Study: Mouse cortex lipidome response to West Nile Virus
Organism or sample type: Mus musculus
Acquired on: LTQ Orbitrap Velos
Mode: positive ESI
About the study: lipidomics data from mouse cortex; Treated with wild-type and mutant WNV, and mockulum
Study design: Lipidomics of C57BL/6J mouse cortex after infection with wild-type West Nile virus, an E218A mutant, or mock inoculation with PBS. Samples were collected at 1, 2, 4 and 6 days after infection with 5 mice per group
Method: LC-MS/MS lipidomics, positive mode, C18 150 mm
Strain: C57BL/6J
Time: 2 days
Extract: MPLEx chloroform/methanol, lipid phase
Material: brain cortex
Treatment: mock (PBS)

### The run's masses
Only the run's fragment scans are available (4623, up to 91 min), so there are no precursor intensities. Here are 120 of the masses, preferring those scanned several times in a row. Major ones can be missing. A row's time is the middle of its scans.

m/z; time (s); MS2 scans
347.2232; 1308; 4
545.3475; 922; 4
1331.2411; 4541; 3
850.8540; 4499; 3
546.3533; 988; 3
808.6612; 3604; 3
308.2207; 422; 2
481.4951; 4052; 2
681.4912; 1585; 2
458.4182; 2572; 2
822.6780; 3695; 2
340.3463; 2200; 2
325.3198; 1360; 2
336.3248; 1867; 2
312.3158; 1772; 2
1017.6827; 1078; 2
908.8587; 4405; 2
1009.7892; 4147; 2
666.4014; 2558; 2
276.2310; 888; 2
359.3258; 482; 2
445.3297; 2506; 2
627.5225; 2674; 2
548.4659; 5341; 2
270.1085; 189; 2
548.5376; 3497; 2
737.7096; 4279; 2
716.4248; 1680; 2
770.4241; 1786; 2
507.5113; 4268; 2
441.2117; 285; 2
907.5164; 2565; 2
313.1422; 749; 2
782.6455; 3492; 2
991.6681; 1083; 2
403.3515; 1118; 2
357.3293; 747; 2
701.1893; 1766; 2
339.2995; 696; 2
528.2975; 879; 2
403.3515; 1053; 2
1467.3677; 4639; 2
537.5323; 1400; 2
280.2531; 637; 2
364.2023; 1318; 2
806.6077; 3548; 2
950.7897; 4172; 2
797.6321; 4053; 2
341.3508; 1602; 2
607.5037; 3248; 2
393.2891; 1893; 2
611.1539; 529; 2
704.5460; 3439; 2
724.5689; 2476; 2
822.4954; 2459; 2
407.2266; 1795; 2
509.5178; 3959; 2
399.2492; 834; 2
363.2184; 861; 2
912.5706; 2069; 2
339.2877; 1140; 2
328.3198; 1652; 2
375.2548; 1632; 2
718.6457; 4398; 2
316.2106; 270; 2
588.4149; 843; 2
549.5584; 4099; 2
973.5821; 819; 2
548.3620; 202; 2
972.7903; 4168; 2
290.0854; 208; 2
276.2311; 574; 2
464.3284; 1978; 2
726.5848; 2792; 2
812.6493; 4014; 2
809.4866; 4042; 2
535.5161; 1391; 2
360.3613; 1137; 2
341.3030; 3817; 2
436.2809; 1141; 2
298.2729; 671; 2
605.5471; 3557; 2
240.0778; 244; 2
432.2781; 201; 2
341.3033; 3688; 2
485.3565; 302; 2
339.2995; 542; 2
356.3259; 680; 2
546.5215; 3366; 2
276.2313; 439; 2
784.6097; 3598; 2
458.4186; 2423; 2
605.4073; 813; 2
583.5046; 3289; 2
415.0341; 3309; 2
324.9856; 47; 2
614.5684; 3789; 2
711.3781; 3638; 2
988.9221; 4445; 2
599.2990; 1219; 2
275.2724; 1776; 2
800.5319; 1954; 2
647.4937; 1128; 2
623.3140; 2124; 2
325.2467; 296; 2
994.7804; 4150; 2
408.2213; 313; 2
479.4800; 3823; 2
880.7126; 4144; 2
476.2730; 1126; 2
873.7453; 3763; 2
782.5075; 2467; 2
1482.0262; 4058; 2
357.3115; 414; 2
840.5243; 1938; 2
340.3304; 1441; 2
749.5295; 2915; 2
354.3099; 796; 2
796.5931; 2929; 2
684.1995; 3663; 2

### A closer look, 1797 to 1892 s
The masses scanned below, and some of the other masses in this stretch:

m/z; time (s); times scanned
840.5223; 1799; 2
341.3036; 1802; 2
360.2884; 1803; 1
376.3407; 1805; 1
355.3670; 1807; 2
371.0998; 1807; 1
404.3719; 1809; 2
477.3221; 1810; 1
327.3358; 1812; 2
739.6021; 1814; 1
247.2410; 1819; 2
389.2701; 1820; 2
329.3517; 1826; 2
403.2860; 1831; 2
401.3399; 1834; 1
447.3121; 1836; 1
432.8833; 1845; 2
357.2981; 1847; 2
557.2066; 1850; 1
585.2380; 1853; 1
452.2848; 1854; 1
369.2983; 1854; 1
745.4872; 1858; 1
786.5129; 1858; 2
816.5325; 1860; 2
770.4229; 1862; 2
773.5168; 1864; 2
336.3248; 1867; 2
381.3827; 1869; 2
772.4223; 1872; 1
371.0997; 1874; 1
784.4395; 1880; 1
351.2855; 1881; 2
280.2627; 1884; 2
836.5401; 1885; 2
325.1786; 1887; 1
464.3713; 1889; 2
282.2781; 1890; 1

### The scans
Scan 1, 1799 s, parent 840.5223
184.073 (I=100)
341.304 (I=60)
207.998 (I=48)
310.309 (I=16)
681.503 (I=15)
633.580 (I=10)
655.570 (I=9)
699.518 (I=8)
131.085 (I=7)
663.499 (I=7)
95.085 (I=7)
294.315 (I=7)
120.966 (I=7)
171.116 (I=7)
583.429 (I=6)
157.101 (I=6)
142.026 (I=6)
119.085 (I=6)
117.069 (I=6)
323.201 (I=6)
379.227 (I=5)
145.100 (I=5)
Fragments with one fitting formula: 171.116 C13H15+, 157.101 C12H13+, 145.100 C11H13+, 131.085 C10H11+, 119.085 C9H11+, 117.069 C9H9+, 95.085 C7H11+. No confident formula. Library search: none.

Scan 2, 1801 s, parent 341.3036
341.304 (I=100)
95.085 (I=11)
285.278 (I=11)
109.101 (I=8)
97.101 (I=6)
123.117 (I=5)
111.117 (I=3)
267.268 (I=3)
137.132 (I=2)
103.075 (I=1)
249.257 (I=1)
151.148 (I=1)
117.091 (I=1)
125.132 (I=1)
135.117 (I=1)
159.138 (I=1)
The ion is C21H41O3+. Estimated probability 1.00. Class: Glycerolipids.
Annotated peaks:
m/z 341.304 C21H41O3+ (precursor)
m/z 285.278 C18H37O2+ (loss of C3H4O)
m/z 267.268 C18H35O+ (loss of C3H6O2)
m/z 249.257 C18H33+ (loss of C3H8O3)
m/z 159.138 C9H19O2+ (loss of C12H22O)
m/z 151.148 C11H19+ (loss of C10H22O3)
m/z 137.132 C10H17+
m/z 135.117 C10H15+
m/z 125.132 C9H17+
m/z 123.117 C9H15+
m/z 117.091 C6H13O2+
m/z 111.117 C8H15+
m/z 109.101 C8H13+
m/z 103.075 C5H11O2+
m/z 97.101 C7H13+
m/z 95.085 C7H11+

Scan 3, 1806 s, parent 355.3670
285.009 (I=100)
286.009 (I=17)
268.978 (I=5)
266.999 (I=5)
Likely siloxane background ion. Estimated probability 0.95.

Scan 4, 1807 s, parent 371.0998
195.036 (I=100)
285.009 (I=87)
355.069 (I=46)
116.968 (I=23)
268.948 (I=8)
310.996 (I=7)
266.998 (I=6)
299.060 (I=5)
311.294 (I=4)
Likely siloxane background ion. Estimated probability 0.95.

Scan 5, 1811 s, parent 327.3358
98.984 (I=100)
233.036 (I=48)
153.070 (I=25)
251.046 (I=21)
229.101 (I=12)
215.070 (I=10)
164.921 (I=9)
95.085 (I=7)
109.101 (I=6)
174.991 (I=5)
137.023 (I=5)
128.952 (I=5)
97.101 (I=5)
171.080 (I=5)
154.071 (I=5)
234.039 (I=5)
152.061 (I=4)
Fragments with one fitting formula: 109.101 C8H13+, 95.085 C7H11+. No confident formula. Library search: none.

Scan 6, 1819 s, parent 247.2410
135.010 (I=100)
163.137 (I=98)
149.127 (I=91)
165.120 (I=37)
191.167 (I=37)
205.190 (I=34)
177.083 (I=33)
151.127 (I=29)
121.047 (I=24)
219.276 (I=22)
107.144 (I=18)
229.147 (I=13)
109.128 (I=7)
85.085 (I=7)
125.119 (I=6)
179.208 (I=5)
The ion is C18H31+. A better scan would help confirm this. Much of the strong signal is not assigned to this ion.

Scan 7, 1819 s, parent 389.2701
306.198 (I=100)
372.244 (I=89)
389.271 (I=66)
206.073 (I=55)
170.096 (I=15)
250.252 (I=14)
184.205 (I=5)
Precursor loses NH3 to 372.244. Fragments with one fitting formula: 170.096 C12H12N+. Formula candidates: C24H38ClN2+, score 0.46. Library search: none.

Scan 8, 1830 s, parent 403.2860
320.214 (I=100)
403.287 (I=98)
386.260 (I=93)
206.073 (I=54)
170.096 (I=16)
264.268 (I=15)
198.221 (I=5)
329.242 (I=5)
Precursor loses NH3 to 386.260. Fragments with one fitting formula: 170.096 C12H12N+. Formula candidates: C25H40ClN2+, score 0.33. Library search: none.

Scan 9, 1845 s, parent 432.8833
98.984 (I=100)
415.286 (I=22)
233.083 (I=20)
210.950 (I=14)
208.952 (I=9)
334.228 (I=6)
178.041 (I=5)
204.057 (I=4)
Likely inorganic or metal-containing ion. A better scan would help confirm this. Estimated probability 0.78.

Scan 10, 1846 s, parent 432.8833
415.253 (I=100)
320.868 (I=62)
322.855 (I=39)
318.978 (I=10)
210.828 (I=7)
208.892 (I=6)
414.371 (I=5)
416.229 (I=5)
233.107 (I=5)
Likely inorganic or metal-containing ion. A better scan would help confirm this. Estimated probability 0.74.

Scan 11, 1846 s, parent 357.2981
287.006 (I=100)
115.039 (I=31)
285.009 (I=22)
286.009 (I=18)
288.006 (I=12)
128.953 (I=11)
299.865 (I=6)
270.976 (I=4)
Ion C21H41O4+, likely [M+H]+ of C21H40O4; structure open.

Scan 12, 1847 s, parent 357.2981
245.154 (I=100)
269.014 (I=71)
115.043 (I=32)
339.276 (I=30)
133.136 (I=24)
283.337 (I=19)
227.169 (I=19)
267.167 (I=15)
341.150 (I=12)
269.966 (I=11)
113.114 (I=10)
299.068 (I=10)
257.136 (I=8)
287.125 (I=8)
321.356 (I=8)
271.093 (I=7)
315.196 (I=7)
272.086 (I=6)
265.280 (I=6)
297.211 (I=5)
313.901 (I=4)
Best ion formula, uncertain: C21H41O4+. A better scan would help confirm this. Much of the strong signal is not assigned to this ion.

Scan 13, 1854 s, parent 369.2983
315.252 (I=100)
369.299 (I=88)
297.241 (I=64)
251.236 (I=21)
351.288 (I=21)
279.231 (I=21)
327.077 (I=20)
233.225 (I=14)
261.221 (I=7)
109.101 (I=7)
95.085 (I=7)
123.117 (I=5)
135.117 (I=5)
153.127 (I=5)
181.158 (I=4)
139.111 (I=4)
The ion is C22H41O4+. Estimated probability 0.92.
Annotated peaks:
m/z 369.299 C22H41O4+ (precursor)
m/z 351.288 C22H39O3+ (loss of H2O)
m/z 315.252 C18H35O4+ (loss of C4H6)
m/z 297.241 C18H33O3+ (loss of C4H8O)
m/z 279.231 C18H31O2+ (loss of C4H10O2)
m/z 251.236 C17H31O+ (loss of C5H10O3)
m/z 233.225 C17H29+ (loss of C5H12O4)
m/z 181.158 C12H21O+ (loss of C10H20O3)
m/z 153.127 C10H17O+
m/z 139.111 C9H15O+
m/z 135.117 C10H15+
m/z 123.117 C9H15+
m/z 109.101 C8H13+
m/z 95.085 C7H11+
Chance of each structure:
1,6-dioxacyclotetracosane-7,24-dione, O=C1CCCCCCCCCCCCCCCCC(=O)OCCCCO1 as [M+H]+: 0.25
O=C(O)CCCCCCCCCCCCCCCCC(=O)OCCCCO as [M+H-H2O]+ (in silico): 0.04
something else: 0.71

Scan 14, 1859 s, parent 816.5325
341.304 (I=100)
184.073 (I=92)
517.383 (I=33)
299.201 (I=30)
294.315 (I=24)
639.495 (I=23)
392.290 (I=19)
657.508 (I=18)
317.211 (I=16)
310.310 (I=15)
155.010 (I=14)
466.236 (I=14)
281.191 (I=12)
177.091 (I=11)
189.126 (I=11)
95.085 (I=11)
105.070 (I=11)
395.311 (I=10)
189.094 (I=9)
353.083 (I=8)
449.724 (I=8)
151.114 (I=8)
Fragments with one fitting formula: 105.070 C8H9+, 95.085 C7H11+. No confident formula. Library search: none.

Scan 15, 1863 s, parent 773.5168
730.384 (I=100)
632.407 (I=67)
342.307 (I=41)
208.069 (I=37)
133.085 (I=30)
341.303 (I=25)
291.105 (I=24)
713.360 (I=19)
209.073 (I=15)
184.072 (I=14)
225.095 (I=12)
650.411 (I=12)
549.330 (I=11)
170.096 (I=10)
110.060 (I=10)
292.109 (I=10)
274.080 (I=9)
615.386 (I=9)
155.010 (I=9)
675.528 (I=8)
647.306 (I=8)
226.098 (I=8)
Fragments with one fitting formula: 170.096 C12H12N+, 133.085 C6H13O3+, 110.060 C6H8NO+. Possible markers: 133.085 (polyethylene glycol unit). No confident formula. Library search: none.

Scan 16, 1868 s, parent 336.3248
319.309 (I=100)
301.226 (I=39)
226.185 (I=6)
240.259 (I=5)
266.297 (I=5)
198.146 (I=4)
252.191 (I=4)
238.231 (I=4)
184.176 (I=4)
The ion is C22H42NO+. A better scan would help confirm this. Much of the strong signal is not assigned to this ion.

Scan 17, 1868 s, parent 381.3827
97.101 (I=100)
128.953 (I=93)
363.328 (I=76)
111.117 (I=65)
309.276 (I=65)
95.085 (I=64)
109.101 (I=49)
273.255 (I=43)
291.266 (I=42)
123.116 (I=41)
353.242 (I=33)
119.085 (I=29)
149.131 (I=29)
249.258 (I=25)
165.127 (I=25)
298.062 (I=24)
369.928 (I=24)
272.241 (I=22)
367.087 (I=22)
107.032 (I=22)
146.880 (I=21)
Fragments with one fitting formula: 165.127 C11H17O+, 123.116 C9H15+, 119.085 C9H11+, 111.117 C8H15+, 109.101 C8H13+, 97.101 C7H13+, 95.085 C7H11+. No confident formula. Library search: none.

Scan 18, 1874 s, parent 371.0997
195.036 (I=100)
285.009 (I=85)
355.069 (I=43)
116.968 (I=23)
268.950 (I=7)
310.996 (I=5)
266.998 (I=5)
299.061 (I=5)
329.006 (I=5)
Likely siloxane background ion. Estimated probability 0.95.

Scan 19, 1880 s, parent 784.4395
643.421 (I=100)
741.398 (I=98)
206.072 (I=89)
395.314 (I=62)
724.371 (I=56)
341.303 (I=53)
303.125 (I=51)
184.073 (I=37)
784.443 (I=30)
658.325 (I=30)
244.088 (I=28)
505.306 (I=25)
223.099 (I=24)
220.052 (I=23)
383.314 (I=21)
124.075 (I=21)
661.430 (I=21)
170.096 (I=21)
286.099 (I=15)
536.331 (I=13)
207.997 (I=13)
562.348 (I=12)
Precursor loses C2H8NO4P to 643.421. Fragments with one fitting formula: 170.096 C12H12N+, 124.075 C7H10NO+. No confident formula. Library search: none.

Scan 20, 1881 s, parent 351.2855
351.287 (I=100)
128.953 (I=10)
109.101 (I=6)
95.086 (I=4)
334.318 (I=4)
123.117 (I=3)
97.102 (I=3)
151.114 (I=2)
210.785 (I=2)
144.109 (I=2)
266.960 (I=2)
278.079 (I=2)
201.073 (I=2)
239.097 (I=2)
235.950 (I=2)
Fragments with one fitting formula: 123.117 C9H15+, 109.101 C8H13+, 97.102 C7H13+, 95.086 C7H11+. No confident formula. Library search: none.

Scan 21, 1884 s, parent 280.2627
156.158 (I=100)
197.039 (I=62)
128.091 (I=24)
Best ion formula, uncertain: C18H34NO+.

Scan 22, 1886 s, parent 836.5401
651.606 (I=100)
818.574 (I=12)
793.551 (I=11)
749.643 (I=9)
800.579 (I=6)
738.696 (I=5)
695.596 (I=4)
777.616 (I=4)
The ion is C46H79NO10P+. Estimated probability 0.98. Class: Glycerophospholipids. A better scan would help confirm this.
Annotated peaks:
m/z 651.606 C45H79O2+ (loss of CNO8P)

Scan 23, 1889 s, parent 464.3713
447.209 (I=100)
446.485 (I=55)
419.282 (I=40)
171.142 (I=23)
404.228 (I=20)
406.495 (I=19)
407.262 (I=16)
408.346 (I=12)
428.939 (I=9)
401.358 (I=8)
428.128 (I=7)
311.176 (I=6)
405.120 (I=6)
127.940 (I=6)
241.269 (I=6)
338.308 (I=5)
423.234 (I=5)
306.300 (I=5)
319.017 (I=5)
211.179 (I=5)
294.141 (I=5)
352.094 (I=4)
Best ion formula, uncertain: C28H50NO4+. Much of the strong signal is not assigned to this ion.

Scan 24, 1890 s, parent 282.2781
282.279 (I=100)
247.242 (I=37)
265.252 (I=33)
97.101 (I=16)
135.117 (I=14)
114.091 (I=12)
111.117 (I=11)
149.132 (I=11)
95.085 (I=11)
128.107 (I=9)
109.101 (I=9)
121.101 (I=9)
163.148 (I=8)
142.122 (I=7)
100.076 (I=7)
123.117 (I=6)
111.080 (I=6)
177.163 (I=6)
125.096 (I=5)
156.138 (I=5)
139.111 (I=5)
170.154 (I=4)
A weak lead: FA 18:1 amide, C18H35NO, [M+H]+. Estimated probability 0.53.
Annotated peaks:
m/z 282.279 C18H36NO+ (precursor)
m/z 265.252 C18H33O+ (loss of NH3)
m/z 247.242 C18H31+ (loss of H2O + NH3)
m/z 170.154 C10H20NO+ (loss of C8H16)
m/z 156.138 C9H18NO+ (loss of C9H18)
m/z 149.132 C11H17+
m/z 142.122 C8H16NO+ (loss of C10H20)
m/z 139.111 C9H15O+ (loss of C9H21N)
m/z 135.117 C10H15+
m/z 128.107 C7H14NO+ (loss of C11H22)
m/z 125.096 C8H13O+ (loss of C10H23N)
m/z 123.117 C9H15+ (loss of C9H21NO)
m/z 121.101 C9H13+
m/z 114.091 C6H12NO+ (loss of C12H24)
m/z 111.117 C8H15+ (loss of C10H21NO)
m/z 111.080 C7H11O+ (loss of C11H25N)
m/z 109.101 C8H13+ (loss of C10H23NO)
m/z 100.076 C5H10NO+ (loss of C13H26)
m/z 97.101 C7H13+ (loss of C11H23NO)
m/z 95.085 C7H11+ (loss of C11H25NO)

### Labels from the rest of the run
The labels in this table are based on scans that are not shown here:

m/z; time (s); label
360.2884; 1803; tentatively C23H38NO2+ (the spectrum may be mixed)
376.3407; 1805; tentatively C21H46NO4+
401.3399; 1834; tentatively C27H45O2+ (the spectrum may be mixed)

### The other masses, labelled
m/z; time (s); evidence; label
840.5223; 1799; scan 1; not assigned
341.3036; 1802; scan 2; C21H41O3+
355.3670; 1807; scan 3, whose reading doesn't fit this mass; not assigned
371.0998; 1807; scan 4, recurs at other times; probably a siloxane background ion (perhaps background, or a peak's tail)
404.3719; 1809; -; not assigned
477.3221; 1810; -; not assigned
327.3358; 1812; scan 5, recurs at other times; not assigned (perhaps background, or a peak's tail)
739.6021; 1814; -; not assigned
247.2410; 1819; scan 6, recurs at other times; probably C18H31+ (the spectrum may be mixed) (perhaps background, or a peak's tail)
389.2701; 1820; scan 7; not assigned
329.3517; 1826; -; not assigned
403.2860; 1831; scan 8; not assigned
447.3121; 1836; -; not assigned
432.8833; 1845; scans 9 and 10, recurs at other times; probably an inorganic or metal-containing ion (perhaps background, or a peak's tail)
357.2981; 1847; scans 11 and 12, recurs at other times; probably C21H40O4 [M+H]+ (perhaps background, or a peak's tail)
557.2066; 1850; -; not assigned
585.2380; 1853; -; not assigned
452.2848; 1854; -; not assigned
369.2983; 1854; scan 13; C22H41O4+
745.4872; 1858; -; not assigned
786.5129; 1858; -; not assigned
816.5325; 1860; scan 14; not assigned
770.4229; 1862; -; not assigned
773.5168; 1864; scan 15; not assigned
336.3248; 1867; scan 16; probably C22H42NO+ (the spectrum may be mixed)
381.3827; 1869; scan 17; not assigned
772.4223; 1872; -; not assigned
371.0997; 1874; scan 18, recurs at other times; probably a siloxane background ion (perhaps background, or a peak's tail)
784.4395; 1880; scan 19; not assigned
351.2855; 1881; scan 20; not assigned
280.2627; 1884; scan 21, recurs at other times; tentatively C18H34NO+ (perhaps background, or a peak's tail)
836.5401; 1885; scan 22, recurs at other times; probably C46H79NO10P+ (perhaps background, or a peak's tail)
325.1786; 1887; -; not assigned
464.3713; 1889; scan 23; tentatively C28H50NO4+ (the spectrum may be mixed)
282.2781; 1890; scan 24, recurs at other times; tentatively FA 18:1 amide, C18H35NO [M+H]+, usually a lab contaminant (perhaps background, or a peak's tail)